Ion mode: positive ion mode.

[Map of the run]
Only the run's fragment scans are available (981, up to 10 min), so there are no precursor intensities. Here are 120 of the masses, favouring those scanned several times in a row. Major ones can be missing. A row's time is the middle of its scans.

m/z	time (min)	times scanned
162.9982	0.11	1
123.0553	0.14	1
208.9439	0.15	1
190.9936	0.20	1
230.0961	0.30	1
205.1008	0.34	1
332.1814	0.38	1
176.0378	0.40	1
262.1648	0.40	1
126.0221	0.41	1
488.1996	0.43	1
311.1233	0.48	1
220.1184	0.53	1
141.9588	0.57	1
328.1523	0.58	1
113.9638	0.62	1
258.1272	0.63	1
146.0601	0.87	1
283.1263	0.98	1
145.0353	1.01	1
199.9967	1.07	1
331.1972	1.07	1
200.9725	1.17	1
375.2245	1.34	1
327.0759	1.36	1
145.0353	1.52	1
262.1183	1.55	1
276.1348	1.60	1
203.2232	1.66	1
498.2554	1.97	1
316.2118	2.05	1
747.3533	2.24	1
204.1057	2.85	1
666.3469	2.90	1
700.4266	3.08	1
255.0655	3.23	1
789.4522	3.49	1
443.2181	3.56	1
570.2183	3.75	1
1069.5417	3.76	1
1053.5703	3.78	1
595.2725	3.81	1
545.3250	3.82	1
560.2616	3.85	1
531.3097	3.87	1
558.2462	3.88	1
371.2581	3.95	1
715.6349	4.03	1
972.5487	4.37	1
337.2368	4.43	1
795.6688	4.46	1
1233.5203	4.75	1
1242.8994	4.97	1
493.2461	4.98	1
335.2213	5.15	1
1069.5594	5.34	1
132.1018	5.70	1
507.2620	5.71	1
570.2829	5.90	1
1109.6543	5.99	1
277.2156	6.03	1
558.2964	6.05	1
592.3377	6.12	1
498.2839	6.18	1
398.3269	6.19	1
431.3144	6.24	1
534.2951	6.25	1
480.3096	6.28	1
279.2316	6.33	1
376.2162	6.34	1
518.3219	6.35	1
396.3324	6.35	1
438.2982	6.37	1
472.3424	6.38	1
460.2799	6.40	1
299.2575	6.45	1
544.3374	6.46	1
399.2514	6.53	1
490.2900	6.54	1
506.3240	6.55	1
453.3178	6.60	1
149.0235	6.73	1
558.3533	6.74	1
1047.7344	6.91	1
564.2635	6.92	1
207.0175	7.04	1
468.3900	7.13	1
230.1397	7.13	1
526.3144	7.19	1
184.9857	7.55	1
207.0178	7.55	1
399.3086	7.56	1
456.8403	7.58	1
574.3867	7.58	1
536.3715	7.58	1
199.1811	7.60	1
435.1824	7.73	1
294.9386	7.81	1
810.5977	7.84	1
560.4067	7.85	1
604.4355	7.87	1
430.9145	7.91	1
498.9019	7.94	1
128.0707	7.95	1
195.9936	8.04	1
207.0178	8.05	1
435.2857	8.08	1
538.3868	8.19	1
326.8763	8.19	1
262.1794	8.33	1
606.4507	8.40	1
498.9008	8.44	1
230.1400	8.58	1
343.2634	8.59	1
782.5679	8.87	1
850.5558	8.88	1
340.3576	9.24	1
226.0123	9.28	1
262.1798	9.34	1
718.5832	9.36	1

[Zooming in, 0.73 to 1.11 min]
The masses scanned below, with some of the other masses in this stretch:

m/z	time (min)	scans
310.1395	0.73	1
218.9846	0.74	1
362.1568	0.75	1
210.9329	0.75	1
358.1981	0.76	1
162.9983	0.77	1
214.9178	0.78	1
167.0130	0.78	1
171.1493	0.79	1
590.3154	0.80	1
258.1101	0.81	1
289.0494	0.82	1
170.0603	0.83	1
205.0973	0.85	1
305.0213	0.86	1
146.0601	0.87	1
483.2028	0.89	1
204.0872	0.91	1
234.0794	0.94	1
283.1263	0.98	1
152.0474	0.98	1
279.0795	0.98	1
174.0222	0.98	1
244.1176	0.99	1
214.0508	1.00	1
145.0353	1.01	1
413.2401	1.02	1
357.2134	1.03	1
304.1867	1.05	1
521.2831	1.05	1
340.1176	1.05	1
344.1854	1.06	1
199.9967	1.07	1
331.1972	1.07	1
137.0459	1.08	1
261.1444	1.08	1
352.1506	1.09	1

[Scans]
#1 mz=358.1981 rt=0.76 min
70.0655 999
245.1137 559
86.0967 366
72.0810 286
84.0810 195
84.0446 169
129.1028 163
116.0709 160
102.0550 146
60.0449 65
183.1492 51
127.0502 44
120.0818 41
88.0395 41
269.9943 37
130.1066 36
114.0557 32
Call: Tentatively Ile-Pro-Glu, CCC(C)C(N)C(=O)N1CCCC1C(=O)NC(CCC(=O)O)C(=O)O or a related isomer (C16H27N3O6, [M+H]+). This scan alone may not settle the call.
Peaks: m/z 60.0449 C2H6NO+ | m/z 70.0655 C4H8N+ | m/z 72.0810 C4H10N+ | m/z 84.0446 C4H6NO+ | m/z 84.0810 C5H10N+ | m/z 86.0967 C5H12N+ | m/z 88.0395 C3H6NO2+ | m/z 102.0550 C4H8NO2+ | m/z 116.0709 C5H10NO2+ | m/z 120.0818 C8H10N+ | m/z 127.0502 C5H7N2O2+ | m/z 129.1028 C6H13N2O+ | m/z 183.1492 C10H19N2O+ (C6H9NO5 lost) | m/z 245.1137 C10H17N2O5+ (C6H11NO lost)
Structure candidates for C16H27N3O6 [M+H]+, most likely first: Ile-Pro-Glu, CCC(C)C(N)C(=O)N1CCCC1C(=O)NC(CCC(=O)O)C(=O)O (0.11) | Leu-Pro-Glu, CC(C)CC(N)C(=O)N1CCCC1C(=O)NC(CCC(=O)O)C(=O)O (0.08) | none of these (0.81)

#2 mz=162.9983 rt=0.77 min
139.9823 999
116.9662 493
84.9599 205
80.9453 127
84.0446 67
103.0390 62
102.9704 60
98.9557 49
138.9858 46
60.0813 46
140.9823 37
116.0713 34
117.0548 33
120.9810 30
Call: Reads as inorganic or metal-containing ion. This scan alone may not settle the call.

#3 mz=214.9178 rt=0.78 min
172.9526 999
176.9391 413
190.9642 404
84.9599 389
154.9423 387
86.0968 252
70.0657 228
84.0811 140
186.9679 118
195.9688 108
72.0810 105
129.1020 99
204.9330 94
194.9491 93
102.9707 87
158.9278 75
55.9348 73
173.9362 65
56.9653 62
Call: Reads as inorganic or metal-containing ion.

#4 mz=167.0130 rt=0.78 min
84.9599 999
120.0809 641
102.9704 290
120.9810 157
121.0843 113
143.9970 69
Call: Likely calcium adduct ion: CaC5H7N2O2+.

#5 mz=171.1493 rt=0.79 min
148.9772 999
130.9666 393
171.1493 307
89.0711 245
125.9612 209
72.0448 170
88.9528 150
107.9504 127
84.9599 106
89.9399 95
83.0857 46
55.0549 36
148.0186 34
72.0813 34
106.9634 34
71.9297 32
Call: Best ion formula, uncertain: C9H19N2O+. Much of the strong signal is not assigned to this ion.

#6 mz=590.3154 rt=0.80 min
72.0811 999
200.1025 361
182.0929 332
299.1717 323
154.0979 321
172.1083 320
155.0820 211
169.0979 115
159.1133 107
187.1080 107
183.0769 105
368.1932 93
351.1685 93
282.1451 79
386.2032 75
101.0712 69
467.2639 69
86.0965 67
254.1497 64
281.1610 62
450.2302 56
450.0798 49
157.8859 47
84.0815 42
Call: Ion C24H44N7O10+, likely [M+H]+ of C24H43N7O10; structure open.
Peaks: m/z 72.0811 C4H10N+ | m/z 84.0815 C5H10N+ | m/z 86.0965 C5H12N+ | m/z 101.0712 C4H9N2O+ | m/z 154.0979 C7H12N3O+ | m/z 155.0820 C7H11N2O2+ | m/z 159.1133 C7H15N2O2+ | m/z 169.0979 C8H13N2O2+ | m/z 172.1083 C7H14N3O2+ | m/z 182.0929 C8H12N3O2+ | m/z 183.0769 C8H11N2O3+ | m/z 187.1080 C8H15N2O3+ | m/z 200.1025 C8H14N3O3+ | m/z 254.1497 C12H20N3O3+ | m/z 282.1451 C13H20N3O4+ | m/z 450.2302 C16H32N7O8+ (C8H12O2 lost)
Structure candidates for C24H43N7O10 [M+H]+, most likely first: CC(NC(=O)C(N)CCC(N)=O)C(=O)NC(C(=O)NC(CO)C(=O)NC(C(=O)NC(CO)C(=O)O)C(C)C)C(C)C (in silico) (0.15) | none of these (0.85)

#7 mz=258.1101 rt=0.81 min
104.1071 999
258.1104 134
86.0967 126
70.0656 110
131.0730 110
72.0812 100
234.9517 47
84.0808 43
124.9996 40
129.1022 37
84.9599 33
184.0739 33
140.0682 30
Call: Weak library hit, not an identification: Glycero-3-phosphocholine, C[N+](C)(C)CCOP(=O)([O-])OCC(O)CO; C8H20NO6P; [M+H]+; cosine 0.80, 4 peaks. Ranked ion formulas (unconfirmed): C8H21NO6P+ 0.55; C10H21KNO4+ 0.14; C13H17NNaO3+ 0.11. Assuming C8H21NO6P+: peaks explained: 124.9996 C2H6O4P+, 104.1071 C5H14NO+, 86.0967 C5H12N+, 84.0808 C5H10N+, 72.0812 C4H10N+, 70.0656 C4H8N+.

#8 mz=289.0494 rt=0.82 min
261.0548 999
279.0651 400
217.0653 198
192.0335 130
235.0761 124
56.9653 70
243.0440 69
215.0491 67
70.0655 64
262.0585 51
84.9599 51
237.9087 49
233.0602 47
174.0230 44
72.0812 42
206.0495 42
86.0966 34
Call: Precursor loses CO to 261.0548. Fragments with one fitting formula: 70.0655 C4H8N+.

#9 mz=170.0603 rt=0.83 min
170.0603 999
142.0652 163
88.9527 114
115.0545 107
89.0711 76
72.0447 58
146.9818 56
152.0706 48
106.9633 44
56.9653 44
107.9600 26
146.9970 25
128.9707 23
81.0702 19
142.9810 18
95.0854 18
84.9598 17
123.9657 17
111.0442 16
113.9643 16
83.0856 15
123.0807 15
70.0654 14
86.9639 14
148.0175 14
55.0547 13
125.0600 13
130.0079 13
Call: Composition C11H8NO+; not identified further. This scan alone may not settle the call.

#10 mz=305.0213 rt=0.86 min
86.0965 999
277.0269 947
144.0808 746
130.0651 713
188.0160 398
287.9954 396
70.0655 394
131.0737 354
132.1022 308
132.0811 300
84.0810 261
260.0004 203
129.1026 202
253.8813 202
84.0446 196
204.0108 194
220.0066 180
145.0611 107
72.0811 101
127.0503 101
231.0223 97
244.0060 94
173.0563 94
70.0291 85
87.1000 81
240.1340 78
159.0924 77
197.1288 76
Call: Likely iron adduct ion: FeC12H13N2O4+. This scan alone may not settle the call.

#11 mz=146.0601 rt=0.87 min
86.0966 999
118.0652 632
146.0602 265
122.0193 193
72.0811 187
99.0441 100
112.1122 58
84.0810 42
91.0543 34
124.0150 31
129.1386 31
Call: Composition C9H8NO+; not identified further. Possibly formed in the source. Much of the strong signal is not assigned to this ion.

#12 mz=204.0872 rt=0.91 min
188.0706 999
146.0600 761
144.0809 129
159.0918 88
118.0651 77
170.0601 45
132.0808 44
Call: Best ion formula, uncertain: C8H14NO5+. This scan alone may not settle the call. Much of the strong signal is not assigned to this ion.

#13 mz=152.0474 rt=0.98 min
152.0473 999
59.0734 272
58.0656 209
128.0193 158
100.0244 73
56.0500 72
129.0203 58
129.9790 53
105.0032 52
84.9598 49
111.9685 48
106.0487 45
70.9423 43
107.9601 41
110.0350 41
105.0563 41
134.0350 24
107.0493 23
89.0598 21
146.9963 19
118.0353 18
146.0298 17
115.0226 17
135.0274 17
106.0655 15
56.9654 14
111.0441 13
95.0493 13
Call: Best ion formula, uncertain: C6H11KNO+. This ion alone may not settle the call.

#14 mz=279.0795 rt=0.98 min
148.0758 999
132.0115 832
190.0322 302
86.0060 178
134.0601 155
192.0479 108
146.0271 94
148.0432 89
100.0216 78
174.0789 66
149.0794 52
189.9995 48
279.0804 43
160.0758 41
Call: [M+H]+ of C13H14N2O3S; best candidate, uncertain: O=C(O)C1CSC(Cc2c[nH]c3ccc(O)cc23)N1.
Peaks: m/z 86.0060 C3H4NS+ (C10H11NO3 lost) | m/z 100.0216 C4H6NS+ (C9H9NO3 lost) | m/z 132.0115 C4H6NO2S+ (C9H9NO lost) | m/z 134.0601 C8H8NO+ (C5H7NO2S lost) | m/z 146.0271 C5H8NO2S+ (C8H7NO lost) | m/z 148.0432 C5H10NO2S+ (C8H5NO lost) | m/z 148.0758 C9H10NO+ (C4H5NO2S lost) | m/z 160.0758 C10H10NO+ (C3H5NO2S lost) | m/z 190.0322 C10H8NOS+ (C3H7NO2 lost) | m/z 192.0479 C10H10NOS+ (C3H5NO2 lost) | m/z 279.0804 C13H15N2O3S+ (precursor)
Structure candidates for C13H14N2O3S [M+H]+, most likely first: O=C(O)C1CSC(Cc2c[nH]c3ccc(O)cc23)N1 (0.66) | none of these (0.34)

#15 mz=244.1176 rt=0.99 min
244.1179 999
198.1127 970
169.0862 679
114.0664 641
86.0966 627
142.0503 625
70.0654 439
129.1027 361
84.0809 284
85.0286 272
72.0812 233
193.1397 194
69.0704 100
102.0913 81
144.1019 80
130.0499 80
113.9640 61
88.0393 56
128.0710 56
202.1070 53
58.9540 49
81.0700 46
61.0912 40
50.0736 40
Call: Ion C11H18NO5+, likely [M+H]+ of C11H17NO5; structure open. Class: Carboxylic acids and derivatives.
Peaks: m/z 69.0704 C5H9+ (C6H9NO5 lost) | m/z 70.0654 C4H8N+ (C7H10O5 lost) | m/z 72.0812 C4H10N+ (C7H8O5 lost) | m/z 81.0700 C6H9+ (C5H9NO5 lost) | m/z 84.0809 C5H10N+ (C6H8O5 lost) | m/z 85.0286 C4H5O2+ (C7H13NO3 lost) | m/z 86.0966 C5H12N+ (C6H6O5 lost) | m/z 88.0393 C3H6NO2+ (C8H12O3 lost) | m/z 102.0913 C5H12NO+ (C6H6O4 lost) | m/z 128.0710 C6H10NO2+ (C5H8O3 lost) | m/z 130.0499 C5H8NO3+ (C6H10O2 lost) | m/z 142.0503 C6H8NO3+ (C5H10O2 lost) | m/z 144.1019 C7H14NO2+ (C4H4O3 lost) | m/z 169.0862 C9H13O3+ (C2H5NO2 lost) | m/z 198.1127 C10H16NO3+ (CH2O2 lost) | m/z 202.1070 C9H16NO4+ (C2H2O lost) | m/z 244.1179 C11H18NO5+ (precursor)

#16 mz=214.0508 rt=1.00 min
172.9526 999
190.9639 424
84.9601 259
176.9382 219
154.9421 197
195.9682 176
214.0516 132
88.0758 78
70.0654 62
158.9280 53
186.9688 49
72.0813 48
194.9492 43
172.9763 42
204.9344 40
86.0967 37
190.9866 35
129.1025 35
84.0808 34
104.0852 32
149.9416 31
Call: Composition C7H13NNaO3S+; not identified further. This ion alone may not settle the call. Much of the strong signal is not assigned to this ion.

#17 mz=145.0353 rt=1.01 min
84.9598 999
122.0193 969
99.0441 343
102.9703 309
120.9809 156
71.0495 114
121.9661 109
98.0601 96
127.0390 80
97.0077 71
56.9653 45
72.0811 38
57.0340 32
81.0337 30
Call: Fragments with one fitting formula: 99.0441 C5H7O2+, 71.0495 C4H7O+.

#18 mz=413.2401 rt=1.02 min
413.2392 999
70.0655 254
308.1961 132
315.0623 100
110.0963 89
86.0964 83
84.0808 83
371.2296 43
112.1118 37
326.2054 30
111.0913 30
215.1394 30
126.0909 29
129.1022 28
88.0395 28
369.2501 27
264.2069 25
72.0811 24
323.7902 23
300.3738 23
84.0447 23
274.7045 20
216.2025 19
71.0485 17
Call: Precursor loses C2H2O to 371.2296, CO2 to 369.2501. Fragments with one fitting formula: 129.1022 C6H13N2O+, 112.1118 C7H14N+, 111.0913 C6H11N2+, 110.0963 C7H12N+, 88.0395 C3H6NO2+, 86.0964 C5H12N+, 84.0808 C5H10N+, 84.0447 C4H6NO+, 72.0811 C4H10N+, 70.0655 C4H8N+.

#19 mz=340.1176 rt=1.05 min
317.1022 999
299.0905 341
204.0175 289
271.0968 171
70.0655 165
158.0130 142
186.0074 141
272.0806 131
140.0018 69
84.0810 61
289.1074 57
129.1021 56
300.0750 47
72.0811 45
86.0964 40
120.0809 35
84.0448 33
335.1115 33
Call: Fragments with one fitting formula: 84.0810 C5H10N+, 70.0655 C4H8N+.

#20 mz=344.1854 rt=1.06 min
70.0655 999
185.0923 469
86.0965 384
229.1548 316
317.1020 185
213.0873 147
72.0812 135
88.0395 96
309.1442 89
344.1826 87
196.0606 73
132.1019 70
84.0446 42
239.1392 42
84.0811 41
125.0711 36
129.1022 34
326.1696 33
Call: Fragments with one fitting formula: 132.1019 C6H14NO2+, 88.0395 C3H6NO2+, 86.0965 C5H12N+, 72.0812 C4H10N+, 70.0655 C4H8N+.

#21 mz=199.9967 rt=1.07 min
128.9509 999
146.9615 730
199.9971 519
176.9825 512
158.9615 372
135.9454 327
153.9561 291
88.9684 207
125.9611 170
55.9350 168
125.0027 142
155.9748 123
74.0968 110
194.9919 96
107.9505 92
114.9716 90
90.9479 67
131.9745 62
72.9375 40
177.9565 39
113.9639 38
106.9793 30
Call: Reads as inorganic or metal-containing ion.

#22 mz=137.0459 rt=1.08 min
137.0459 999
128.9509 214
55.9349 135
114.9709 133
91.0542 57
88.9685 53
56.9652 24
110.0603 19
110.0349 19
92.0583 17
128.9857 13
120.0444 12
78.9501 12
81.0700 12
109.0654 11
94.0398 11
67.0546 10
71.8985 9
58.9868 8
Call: Best ion formula, uncertain: C5H5N4O+. Possibly formed in the source.

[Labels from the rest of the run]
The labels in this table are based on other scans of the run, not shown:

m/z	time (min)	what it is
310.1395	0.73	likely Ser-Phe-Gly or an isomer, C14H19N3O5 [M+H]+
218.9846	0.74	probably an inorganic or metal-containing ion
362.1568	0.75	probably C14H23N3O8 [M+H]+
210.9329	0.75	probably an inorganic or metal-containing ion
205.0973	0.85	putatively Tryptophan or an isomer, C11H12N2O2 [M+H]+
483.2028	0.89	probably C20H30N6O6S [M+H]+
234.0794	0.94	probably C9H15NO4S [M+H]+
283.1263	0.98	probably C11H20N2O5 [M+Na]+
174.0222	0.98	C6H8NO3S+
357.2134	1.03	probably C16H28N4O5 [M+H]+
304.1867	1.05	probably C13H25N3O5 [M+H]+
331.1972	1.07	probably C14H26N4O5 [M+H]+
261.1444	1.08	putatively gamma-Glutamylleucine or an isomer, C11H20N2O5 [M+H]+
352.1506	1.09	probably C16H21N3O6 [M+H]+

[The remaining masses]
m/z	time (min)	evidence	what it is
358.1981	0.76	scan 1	tentatively Ile-Pro-Glu or an isomer, C16H27N3O6 [M+H]+
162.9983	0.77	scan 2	probably an inorganic or metal-containing ion
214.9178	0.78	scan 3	probably an inorganic or metal-containing ion
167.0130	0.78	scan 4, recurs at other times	probably a calcium adduct ion (perhaps background, or a peak's tail)
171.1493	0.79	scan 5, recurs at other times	tentatively C9H19N2O+ (the spectrum may be mixed) (perhaps background, or a peak's tail)
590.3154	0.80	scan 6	probably C24H43N7O10 [M+H]+
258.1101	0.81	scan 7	unassigned
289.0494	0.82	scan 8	unassigned
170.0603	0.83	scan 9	probably C11H8NO+
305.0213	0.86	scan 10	probably an iron adduct ion
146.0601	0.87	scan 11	probably C9H8NO+ (the spectrum may be mixed)
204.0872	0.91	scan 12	tentatively C8H14NO5+ (the spectrum may be mixed)
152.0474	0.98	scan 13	tentatively C6H11KNO+
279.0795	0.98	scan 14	tentatively O=C(O)C1CSC(Cc2c[nH]c3ccc(O)cc23)N1, C13H14N2O3S [M+H]+
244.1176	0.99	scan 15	probably C11H17NO5 [M+H]+
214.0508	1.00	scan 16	probably C7H13NNaO3S+ (the spectrum may be mixed)
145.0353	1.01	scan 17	unassigned
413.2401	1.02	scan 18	unassigned
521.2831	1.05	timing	probably [2M+H]+ of the molecule that gives 261.1444 (putatively gamma-Glutamylleucine or an isomer)
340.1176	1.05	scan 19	unassigned
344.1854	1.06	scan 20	unassigned
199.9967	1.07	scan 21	probably an inorganic or metal-containing ion
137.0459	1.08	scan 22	tentatively C5H5N4O+

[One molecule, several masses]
- At 1.08 min, 2 masses probably come from one molecule, putatively gamma-Glutamylleucine or an isomer (C11H20N2O5): 261.1444 [M+H]+ and 521.2831 [2M+H]+.